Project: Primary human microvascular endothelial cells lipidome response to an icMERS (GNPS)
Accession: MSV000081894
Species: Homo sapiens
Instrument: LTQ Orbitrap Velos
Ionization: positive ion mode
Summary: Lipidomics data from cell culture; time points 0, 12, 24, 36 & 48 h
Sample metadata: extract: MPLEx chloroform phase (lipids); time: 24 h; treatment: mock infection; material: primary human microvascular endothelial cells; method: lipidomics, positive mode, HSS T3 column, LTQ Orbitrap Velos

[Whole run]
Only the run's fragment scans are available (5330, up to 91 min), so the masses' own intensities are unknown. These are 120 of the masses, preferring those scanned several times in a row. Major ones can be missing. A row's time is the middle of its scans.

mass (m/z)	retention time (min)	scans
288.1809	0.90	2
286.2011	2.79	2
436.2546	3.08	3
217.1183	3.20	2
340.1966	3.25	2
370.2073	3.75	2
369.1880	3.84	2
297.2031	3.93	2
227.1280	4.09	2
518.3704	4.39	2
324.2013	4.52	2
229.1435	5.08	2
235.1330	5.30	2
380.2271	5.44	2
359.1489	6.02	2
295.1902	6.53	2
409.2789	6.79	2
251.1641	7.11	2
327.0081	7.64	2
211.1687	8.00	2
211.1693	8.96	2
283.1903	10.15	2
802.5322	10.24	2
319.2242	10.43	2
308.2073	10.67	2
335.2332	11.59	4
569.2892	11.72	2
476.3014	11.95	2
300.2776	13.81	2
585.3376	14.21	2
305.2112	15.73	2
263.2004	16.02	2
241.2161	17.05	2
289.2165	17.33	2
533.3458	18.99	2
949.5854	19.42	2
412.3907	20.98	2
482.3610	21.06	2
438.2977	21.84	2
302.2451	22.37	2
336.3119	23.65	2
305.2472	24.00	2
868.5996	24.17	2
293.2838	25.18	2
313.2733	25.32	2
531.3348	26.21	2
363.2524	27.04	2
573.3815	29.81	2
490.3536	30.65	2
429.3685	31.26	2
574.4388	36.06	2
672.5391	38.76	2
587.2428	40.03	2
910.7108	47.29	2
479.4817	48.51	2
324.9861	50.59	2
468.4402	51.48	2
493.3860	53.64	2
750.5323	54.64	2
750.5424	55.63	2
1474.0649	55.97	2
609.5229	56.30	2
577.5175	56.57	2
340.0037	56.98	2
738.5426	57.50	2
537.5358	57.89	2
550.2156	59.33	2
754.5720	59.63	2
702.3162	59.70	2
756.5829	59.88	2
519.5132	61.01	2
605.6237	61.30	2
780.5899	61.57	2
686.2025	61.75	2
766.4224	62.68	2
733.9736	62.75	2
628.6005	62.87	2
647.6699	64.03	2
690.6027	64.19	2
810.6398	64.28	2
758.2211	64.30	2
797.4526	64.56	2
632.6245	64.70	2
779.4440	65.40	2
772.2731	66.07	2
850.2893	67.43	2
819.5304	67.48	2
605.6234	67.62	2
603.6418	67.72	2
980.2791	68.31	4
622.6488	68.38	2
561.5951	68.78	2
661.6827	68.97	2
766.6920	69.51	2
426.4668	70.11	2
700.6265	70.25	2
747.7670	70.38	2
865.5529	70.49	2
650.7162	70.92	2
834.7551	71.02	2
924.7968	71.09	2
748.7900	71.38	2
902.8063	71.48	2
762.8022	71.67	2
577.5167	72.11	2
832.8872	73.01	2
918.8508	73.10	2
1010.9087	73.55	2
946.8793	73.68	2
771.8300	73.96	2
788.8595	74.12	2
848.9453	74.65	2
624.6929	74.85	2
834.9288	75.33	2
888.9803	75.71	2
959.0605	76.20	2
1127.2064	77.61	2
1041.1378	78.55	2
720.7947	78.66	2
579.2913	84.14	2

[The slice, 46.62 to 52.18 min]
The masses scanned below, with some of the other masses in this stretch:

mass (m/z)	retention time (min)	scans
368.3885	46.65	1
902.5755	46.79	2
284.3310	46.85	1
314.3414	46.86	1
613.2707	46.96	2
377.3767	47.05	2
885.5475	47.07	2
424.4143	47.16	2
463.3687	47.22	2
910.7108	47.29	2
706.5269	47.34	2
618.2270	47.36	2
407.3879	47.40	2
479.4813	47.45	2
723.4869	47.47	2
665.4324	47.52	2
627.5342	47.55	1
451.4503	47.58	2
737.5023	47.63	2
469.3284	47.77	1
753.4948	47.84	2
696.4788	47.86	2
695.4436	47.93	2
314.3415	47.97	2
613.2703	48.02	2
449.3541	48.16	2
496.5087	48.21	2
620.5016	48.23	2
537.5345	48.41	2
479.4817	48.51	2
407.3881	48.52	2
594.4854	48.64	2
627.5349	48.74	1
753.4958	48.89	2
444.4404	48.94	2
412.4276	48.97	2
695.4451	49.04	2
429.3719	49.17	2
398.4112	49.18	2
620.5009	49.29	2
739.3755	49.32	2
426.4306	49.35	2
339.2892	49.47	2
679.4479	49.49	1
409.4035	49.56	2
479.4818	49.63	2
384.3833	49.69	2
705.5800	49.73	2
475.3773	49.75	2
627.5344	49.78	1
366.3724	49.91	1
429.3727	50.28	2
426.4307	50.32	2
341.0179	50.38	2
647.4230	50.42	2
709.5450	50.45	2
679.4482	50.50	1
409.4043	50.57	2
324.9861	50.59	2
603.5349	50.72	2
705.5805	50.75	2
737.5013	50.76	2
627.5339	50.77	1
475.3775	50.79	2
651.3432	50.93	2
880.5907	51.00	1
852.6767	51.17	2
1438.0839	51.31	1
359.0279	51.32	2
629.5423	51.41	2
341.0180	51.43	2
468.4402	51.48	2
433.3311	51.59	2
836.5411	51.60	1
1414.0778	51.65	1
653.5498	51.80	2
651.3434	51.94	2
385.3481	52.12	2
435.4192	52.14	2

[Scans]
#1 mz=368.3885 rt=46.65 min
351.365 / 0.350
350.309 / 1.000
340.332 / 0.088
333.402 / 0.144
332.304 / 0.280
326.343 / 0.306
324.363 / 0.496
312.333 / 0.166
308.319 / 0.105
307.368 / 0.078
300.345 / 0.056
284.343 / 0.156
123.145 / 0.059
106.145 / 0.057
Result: Tentative composition C24H50NO+.

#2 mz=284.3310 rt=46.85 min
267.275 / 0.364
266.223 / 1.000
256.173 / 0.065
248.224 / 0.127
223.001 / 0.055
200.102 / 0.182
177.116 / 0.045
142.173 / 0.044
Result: Tentative composition C19H42N+. Much of the strong signal is not assigned to this ion.

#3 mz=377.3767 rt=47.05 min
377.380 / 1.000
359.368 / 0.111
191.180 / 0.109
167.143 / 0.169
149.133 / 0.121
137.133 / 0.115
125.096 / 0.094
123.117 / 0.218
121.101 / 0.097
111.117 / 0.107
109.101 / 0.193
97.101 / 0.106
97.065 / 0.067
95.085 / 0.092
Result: Tentative composition C26H49O+. Confidence 0.81.
Assigned peaks: 377.380 = precursor; 359.368 = C26H47+ (H2O lost); 191.180 = C14H23+; 167.143 = C11H19O+; 149.133 = C11H17+; 137.133 = C10H17+; 125.096 = C8H13O+; 123.117 = C9H15+; 121.101 = C9H13+; 111.117 = C8H15+; 109.101 = C8H13+; 97.101 = C7H13+; 97.065 = C6H9O+; 95.085 = C7H11+

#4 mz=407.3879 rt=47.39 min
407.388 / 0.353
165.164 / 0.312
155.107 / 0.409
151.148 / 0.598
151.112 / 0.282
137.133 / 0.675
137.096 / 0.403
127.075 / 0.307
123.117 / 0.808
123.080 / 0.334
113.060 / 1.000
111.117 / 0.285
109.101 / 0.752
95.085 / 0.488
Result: Ion formula C27H51O2+; adduct and structure open. Confidence 0.94.
Assigned peaks: 407.388 = precursor; 165.164 = C12H21+; 155.107 = C9H15O2+; 151.148 = C11H19+; 151.112 = C10H15O+; 137.133 = C10H17+; 137.096 = C9H13O+; 127.075 = C7H11O2+; 123.117 = C9H15+; 123.080 = C8H11O+; 113.060 = C6H9O2+; 111.117 = C8H15+; 109.101 = C8H13+; 95.085 = C7H11+

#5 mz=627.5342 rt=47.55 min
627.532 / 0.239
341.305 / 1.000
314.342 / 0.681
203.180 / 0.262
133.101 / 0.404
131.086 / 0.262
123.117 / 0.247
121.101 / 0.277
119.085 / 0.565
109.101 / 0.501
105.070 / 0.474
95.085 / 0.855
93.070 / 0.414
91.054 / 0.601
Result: Ion C41H71O4+, likely [M+H-H2O]+ of C41H72O5; structure open. Confidence 0.94.
Assigned peaks: 627.532 = precursor; 341.305 = C21H41O3+; 203.180 = C15H23+; 133.101 = C10H13+; 131.086 = C10H11+; 123.117 = C9H15+; 121.101 = C9H13+; 119.085 = C9H11+; 109.101 = C8H13+; 105.070 = C8H9+; 95.085 = C7H11+; 93.070 = C7H9+; 91.054 = C7H7+

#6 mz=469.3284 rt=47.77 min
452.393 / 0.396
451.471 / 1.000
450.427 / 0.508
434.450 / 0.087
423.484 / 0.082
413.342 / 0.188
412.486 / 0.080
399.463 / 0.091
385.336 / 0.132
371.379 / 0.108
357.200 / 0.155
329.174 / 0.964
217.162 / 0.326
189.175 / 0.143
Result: Tentative composition C28H46NaO4+.

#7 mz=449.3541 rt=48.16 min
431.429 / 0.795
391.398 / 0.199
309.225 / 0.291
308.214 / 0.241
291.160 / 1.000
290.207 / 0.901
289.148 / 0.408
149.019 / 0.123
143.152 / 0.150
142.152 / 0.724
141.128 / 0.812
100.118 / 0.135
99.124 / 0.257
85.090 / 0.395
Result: Fragments with one fitting formula: 141.128 C9H17O+.

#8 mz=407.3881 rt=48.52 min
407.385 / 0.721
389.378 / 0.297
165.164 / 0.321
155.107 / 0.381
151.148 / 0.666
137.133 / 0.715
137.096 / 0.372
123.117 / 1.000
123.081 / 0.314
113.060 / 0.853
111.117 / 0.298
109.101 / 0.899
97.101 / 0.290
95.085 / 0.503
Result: Ion formula C27H51O2+; adduct and structure open. Confidence 0.94.
Assigned peaks: 407.385 = precursor; 389.378 = C27H49O+ (H2O lost); 165.164 = C12H21+; 155.107 = C9H15O2+; 151.148 = C11H19+; 137.133 = C10H17+; 137.096 = C9H13O+; 123.117 = C9H15+; 123.081 = C8H11O+; 113.060 = C6H9O2+; 111.117 = C8H15+; 109.101 = C8H13+; 97.101 = C7H13+; 95.085 = C7H11+

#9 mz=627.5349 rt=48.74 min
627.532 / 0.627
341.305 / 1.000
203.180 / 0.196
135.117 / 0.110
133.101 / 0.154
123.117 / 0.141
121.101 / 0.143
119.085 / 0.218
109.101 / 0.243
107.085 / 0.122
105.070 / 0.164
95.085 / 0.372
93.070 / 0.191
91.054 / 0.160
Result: Ion C41H71O4+, likely [M+H-H2O]+ of C41H72O5; structure open. Confidence 0.95.
Assigned peaks: 627.532 = precursor; 341.305 = C21H41O3+; 203.180 = C15H23+; 135.117 = C10H15+; 133.101 = C10H13+; 123.117 = C9H15+; 121.101 = C9H13+; 119.085 = C9H11+; 109.101 = C8H13+; 107.085 = C8H11+; 105.070 = C8H9+; 95.085 = C7H11+; 93.070 = C7H9+; 91.054 = C7H7+

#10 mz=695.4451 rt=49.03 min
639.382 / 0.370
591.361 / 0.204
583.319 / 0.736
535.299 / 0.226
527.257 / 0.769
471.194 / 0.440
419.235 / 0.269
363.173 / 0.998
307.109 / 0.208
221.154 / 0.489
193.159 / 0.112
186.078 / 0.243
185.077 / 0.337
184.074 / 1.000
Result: Neutral losses: C4H8 to 639.382.

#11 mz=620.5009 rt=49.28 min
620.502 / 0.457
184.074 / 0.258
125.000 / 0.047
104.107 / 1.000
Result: Lipid LPC O-26:1 (C34H70NO6P, [M+H]+); chains and positions are not fixed. Confidence 0.96.
Assigned peaks: 620.502 = precursor; 184.074 = C5H15NO4P+; 125.000 = C2H6O4P+; 104.107 = C5H14NO+

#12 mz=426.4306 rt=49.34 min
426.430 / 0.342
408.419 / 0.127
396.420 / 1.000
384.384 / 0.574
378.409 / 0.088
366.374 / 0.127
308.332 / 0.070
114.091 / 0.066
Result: Ion C27H56NO2+, likely [M+H]+ of C27H55NO2; structure open. Confidence 0.75.
Candidates for C27H55NO2 [M+H]+, with the chance of each: 2-(docosylamino)-3-methylbutanoic acid, CCCCCCCCCCCCCCCCCCCCCCNC(C(=O)O)C(C)C 6%; something else 94%
Assigned peaks: 426.430 = precursor; 408.419 = C27H54NO+ (H2O lost); 396.420 = C26H54NO+ (CH2O lost); 384.384 = C24H50NO2+ (C3H6 lost); 378.409 = C26H52N+ (CH4O2 lost); 366.374 = C24H48NO+ (C3H8O lost); 308.332 = C21H42N+; 114.091 = C6H12NO+

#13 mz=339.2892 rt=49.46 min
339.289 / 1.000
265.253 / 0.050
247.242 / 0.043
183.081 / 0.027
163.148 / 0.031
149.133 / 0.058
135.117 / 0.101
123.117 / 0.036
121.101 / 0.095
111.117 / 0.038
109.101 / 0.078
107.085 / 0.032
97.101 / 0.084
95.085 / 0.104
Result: Ion formula C21H39O3+; adduct and structure open. Confidence 1.00.
Assigned peaks: 339.289 = precursor; 265.253 = C18H33O+ (C3H6O2 lost); 247.242 = C18H31+ (C3H8O3 lost); 163.148 = C12H19+; 149.133 = C11H17+; 135.117 = C10H15+; 123.117 = C9H15+; 121.101 = C9H13+; 111.117 = C8H15+; 109.101 = C8H13+; 107.085 = C8H11+; 97.101 = C7H13+; 95.085 = C7H11+

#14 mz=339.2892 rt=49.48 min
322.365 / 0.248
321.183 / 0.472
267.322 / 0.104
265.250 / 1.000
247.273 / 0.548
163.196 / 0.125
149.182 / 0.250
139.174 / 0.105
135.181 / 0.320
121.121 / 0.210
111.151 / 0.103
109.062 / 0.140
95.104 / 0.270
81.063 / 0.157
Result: Ion formula C21H39O3+; adduct and structure open. A better scan would help confirm this. Much of the strong signal is not assigned to this ion.

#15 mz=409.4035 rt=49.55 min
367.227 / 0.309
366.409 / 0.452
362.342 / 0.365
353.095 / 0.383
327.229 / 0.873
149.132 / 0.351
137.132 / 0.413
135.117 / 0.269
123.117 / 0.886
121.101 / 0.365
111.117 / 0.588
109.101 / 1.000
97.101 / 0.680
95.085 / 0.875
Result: Ion C27H53O2+, likely [M+H]+ of C27H52O2; structure open. Confidence 0.89.
Assigned peaks: 149.132 = C11H17+; 137.132 = C10H17+; 135.117 = C10H15+; 123.117 = C9H15+; 121.101 = C9H13+; 111.117 = C8H15+; 109.101 = C8H13+; 97.101 = C7H13+; 95.085 = C7H11+

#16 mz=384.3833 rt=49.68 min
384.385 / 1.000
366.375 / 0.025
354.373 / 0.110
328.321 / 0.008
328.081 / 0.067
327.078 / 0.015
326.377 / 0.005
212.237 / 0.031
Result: Ion formula C24H50NO2+; adduct and structure open. Confidence 0.99.
Assigned peaks: 384.385 = precursor; 354.373 = C23H48NO+ (CH2O lost); 328.321 = C20H42NO2+ (C4H8 lost); 326.377 = C22H48N+ (C2H2O2 lost); 212.237 = C14H30N+

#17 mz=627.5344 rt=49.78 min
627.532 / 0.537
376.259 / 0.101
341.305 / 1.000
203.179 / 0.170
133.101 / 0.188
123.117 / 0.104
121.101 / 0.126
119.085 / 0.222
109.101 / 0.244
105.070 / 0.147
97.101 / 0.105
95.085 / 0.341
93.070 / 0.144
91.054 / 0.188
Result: Ion C41H71O4+, likely [M+H-H2O]+ of C41H72O5; structure open. Confidence 0.95. Likely class: Glycerolipids.
Assigned peaks: 627.532 = precursor; 341.305 = C21H41O3+; 203.179 = C15H23+; 133.101 = C10H13+; 123.117 = C9H15+; 121.101 = C9H13+; 119.085 = C9H11+; 109.101 = C8H13+; 105.070 = C8H9+; 97.101 = C7H13+; 95.085 = C7H11+; 93.070 = C7H9+; 91.054 = C7H7+

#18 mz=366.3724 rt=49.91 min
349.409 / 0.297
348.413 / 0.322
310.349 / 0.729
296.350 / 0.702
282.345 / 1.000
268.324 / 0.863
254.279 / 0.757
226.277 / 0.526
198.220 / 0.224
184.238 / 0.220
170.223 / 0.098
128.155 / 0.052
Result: Tentative composition C24H48NO+. This ion alone may not settle the call. Much of the strong signal is not assigned to this ion.

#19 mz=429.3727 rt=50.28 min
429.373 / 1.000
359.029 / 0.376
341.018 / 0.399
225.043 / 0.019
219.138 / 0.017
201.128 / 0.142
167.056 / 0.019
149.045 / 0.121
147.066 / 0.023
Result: Likely siloxane background ion. Confidence 0.95.

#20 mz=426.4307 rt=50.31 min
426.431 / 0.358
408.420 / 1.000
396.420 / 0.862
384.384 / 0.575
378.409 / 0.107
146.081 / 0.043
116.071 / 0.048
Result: Ion C27H56NO2+, likely [M+H]+ of C27H55NO2; structure open. Confidence 0.75.
Assigned peaks: 426.431 = precursor; 408.420 = C27H54NO+ (H2O lost); 396.420 = C26H54NO+ (CH2O lost); 384.384 = C24H50NO2+ (C3H6 lost); 378.409 = C26H52N+ (CH4O2 lost); 116.071 = C5H10NO2+

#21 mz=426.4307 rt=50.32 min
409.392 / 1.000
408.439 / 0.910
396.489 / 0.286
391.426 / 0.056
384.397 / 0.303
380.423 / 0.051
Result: Ion formula C27H56NO2+; adduct and structure open. A better scan would help confirm this.

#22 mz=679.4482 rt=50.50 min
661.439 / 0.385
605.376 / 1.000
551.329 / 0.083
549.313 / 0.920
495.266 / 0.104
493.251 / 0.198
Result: Ranked ion formulas (unconfirmed): C42H64O5P+, score 0.61; C32H63N4O11+, score 0.25. The first would be C42H63O5P as [M+H]+. Assuming C42H64O5P+: assigned product ions: 661.439 C42H62O4P+, 605.376 C38H54O4P+, 551.329 C34H48O4P+, 549.313 C34H46O4P+, 495.266 C30H40O4P+, 493.251 C30H38O4P+. Neutral losses: H2O to 661.439.

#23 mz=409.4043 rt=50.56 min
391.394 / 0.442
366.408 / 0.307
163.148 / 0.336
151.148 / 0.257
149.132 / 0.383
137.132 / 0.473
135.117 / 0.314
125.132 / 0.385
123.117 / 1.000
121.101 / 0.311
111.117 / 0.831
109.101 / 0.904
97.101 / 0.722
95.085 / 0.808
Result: Ion C27H53O2+, likely [M+H]+ of C27H52O2; structure open. Confidence 0.90.
Assigned peaks: 391.394 = C27H51O+ (H2O lost); 163.148 = C12H19+; 151.148 = C11H19+; 149.132 = C11H17+; 137.132 = C10H17+; 135.117 = C10H15+; 125.132 = C9H17+; 123.117 = C9H15+; 121.101 = C9H13+; 111.117 = C8H15+; 109.101 = C8H13+; 97.101 = C7H13+; 95.085 = C7H11+

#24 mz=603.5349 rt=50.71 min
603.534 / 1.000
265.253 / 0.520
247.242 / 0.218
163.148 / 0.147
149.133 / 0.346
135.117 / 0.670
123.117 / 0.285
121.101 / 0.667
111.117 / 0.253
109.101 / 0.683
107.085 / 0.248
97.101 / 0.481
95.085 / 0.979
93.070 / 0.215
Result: Ion C39H71O4+, likely [M+H-H2O]+ of C39H72O5; structure open. Confidence 0.96. Likely class: Glycerolipids.
Assigned peaks: 603.534 = precursor; 265.253 = C18H33O+; 247.242 = C18H31+; 163.148 = C12H19+; 149.133 = C11H17+; 135.117 = C10H15+; 123.117 = C9H15+; 121.101 = C9H13+; 111.117 = C8H15+; 109.101 = C8H13+; 107.085 = C8H11+; 97.101 = C7H13+; 95.085 = C7H11+; 93.070 = C7H9+

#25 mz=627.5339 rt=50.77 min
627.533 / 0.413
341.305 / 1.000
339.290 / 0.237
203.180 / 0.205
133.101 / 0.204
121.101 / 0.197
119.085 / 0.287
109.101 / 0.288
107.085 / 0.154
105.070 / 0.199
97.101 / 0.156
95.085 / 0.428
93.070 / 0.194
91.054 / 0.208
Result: Ion C41H71O4+, likely [M+H-H2O]+ of C41H72O5; structure open. Confidence 0.95. Likely class: Glycerolipids.
Assigned peaks: 627.533 = precursor; 341.305 = C21H41O3+; 339.290 = C21H39O3+; 203.180 = C15H23+; 133.101 = C10H13+; 121.101 = C9H13+; 119.085 = C9H11+; 109.101 = C8H13+; 107.085 = C8H11+; 105.070 = C8H9+; 97.101 = C7H13+; 95.085 = C7H11+; 93.070 = C7H9+; 91.054 = C7H7+

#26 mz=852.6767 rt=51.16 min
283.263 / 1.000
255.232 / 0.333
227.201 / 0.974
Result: Ion C46H94NO12+, likely [M+NH4]+ of C46H90O12; structure open. Confidence 0.93. Likely class: Glycerolipids.
Candidates for C46H90O12 [M+NH4]+, with the chance of each: CCCCCCCCCCCCCCCC(=O)OCCOCCOCCOCCOCCOCCOCCOCCOCCOC(=O)CCCCCCCCCCC 48%; CCCCCCCCCCCCCC(=O)OCCOCCOCCOCCOCCOCCOCCOCCOCCOC(=O)CCCCCCCCCCCCC (in silico) 6%; something else 46%
Assigned peaks: 283.263 = C18H35O2+; 255.232 = C16H31O2+; 227.201 = C14H27O2+

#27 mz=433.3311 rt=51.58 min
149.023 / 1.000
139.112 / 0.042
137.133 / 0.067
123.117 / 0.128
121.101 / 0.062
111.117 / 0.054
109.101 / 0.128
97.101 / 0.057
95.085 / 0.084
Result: Ion formula C27H45O4+; adduct and structure open. Confidence 0.95.
Assigned peaks: 149.023 = C8H5O3+; 139.112 = C9H15O+; 137.133 = C10H17+; 123.117 = C9H15+; 121.101 = C9H13+; 111.117 = C8H15+; 109.101 = C8H13+; 97.101 = C7H13+; 95.085 = C7H11+

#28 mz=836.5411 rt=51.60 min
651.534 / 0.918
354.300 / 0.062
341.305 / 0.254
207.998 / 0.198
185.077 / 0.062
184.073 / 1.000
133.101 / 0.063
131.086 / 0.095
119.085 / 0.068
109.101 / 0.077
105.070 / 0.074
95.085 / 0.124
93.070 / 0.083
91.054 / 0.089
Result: [M+H]+ of PS 40:6, C46H78NO10P (rule-based lipid annotation).
Assigned peaks: 354.300 = C21H40NO3+; 341.305 = C21H41O3+; 133.101 = C10H13+; 131.086 = C10H11+; 119.085 = C9H11+; 109.101 = C8H13+; 105.070 = C8H9+; 95.085 = C7H11+; 93.070 = C7H9+; 91.054 = C7H7+

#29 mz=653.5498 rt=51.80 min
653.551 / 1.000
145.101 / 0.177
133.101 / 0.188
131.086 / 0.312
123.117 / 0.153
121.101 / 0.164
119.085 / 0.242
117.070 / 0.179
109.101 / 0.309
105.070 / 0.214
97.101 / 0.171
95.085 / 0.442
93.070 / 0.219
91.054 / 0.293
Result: Ion formula C43H73O4+; adduct and structure open. Confidence 0.98. Likely class: Glycerolipids.
Assigned peaks: 653.551 = precursor; 145.101 = C11H13+; 133.101 = C10H13+; 131.086 = C10H11+; 123.117 = C9H15+; 121.101 = C9H13+; 119.085 = C9H11+; 117.070 = C9H9+; 109.101 = C8H13+; 105.070 = C8H9+; 97.101 = C7H13+; 95.085 = C7H11+; 93.070 = C7H9+; 91.054 = C7H7+

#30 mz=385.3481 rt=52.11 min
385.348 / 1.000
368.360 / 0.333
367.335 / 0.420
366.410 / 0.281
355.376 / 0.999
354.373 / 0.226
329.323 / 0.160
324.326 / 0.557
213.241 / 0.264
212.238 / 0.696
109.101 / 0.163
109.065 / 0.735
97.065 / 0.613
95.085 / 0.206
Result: Fragments with one fitting formula: 109.101 C8H13+, 109.065 C7H9O+, 97.065 C6H9O+, 95.085 C7H11+.

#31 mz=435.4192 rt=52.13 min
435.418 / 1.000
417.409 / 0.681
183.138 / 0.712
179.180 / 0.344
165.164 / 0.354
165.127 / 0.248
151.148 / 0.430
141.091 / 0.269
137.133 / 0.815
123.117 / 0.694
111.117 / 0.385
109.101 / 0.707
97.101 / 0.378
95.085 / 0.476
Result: Ion formula C29H55O2+; adduct and structure open. Confidence 0.93.
Assigned peaks: 435.418 = precursor; 417.409 = C29H53O+ (H2O lost); 183.138 = C11H19O2+; 179.180 = C13H23+; 165.164 = C12H21+; 165.127 = C11H17O+; 151.148 = C11H19+; 141.091 = C8H13O2+; 137.133 = C10H17+; 123.117 = C9H15+; 111.117 = C8H15+; 109.101 = C8H13+; 97.101 = C7H13+; 95.085 = C7H11+

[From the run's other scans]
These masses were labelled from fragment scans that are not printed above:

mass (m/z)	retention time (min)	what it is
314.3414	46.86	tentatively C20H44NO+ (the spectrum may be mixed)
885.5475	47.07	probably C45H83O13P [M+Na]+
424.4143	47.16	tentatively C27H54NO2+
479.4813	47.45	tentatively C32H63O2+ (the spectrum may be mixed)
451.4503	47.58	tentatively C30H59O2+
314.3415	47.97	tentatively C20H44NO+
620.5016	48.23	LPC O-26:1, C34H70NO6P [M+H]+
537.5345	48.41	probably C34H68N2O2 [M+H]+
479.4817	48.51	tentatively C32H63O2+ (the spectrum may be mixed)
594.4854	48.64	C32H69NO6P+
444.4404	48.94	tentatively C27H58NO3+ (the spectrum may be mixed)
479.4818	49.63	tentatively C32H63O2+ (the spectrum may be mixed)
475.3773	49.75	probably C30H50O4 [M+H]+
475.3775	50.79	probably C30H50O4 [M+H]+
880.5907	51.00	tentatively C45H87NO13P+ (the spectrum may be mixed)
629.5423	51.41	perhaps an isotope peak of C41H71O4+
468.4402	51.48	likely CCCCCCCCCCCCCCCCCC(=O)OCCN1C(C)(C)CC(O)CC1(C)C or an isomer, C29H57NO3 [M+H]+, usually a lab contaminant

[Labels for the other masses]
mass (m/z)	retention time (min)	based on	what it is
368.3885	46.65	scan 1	tentatively C24H50NO+
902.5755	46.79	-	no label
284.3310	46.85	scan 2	tentatively C19H42N+ (the spectrum may be mixed)
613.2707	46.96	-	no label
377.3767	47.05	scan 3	tentatively C26H49O+
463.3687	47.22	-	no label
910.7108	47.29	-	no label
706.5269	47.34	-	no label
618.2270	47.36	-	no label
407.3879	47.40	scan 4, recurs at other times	C27H51O2+ (perhaps background, or a peak's tail)
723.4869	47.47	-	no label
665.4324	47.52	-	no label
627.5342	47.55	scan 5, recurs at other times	probably C41H72O5 [M+H-H2O]+ (perhaps background, or a peak's tail)
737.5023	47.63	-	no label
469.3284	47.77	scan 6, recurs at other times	tentatively C28H46NaO4+ (perhaps background, or a peak's tail)
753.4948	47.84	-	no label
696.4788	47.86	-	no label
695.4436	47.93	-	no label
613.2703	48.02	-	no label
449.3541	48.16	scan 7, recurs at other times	no label (perhaps background, or a peak's tail)
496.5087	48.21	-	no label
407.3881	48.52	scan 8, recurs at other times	C27H51O2+ (perhaps background, or a peak's tail)
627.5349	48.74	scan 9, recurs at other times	probably C41H72O5 [M+H-H2O]+ (perhaps background, or a peak's tail)
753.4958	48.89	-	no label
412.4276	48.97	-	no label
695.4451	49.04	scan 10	no label
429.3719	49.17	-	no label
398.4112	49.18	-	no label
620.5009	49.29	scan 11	LPC O-26:1, C34H70NO6P [M+H]+
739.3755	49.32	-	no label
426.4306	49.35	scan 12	probably C27H55NO2 [M+H]+
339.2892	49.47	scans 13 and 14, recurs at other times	C21H39O3+ (perhaps background, or a peak's tail)
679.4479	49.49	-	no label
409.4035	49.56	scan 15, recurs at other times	probably C27H52O2 [M+H]+ (perhaps background, or a peak's tail)
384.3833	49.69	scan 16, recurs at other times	C24H50NO2+ (perhaps background, or a peak's tail)
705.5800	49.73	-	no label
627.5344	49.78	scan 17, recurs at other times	probably C41H72O5 [M+H-H2O]+ (perhaps background, or a peak's tail)
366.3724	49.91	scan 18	tentatively C24H48NO+ (the spectrum may be mixed)
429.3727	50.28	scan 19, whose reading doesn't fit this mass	no label
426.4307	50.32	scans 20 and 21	probably C27H55NO2 [M+H]+
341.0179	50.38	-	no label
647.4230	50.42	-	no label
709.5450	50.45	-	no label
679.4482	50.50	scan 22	no label
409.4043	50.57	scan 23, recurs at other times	probably C27H52O2 [M+H]+ (perhaps background, or a peak's tail)
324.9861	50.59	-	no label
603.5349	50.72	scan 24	probably C39H72O5 [M+H-H2O]+
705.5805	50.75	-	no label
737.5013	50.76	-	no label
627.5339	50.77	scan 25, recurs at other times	probably C41H72O5 [M+H-H2O]+ (perhaps background, or a peak's tail)
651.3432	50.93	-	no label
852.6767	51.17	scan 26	probably C46H90O12 [M+NH4]+
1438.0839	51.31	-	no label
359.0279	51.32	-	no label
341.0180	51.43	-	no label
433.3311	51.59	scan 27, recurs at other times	C27H45O4+ (perhaps background, or a peak's tail)
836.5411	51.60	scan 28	PS 40:6, C46H78NO10P [M+H]+
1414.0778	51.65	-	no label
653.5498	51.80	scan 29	C43H73O4+
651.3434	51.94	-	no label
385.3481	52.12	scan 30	no label
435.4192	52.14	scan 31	C29H55O2+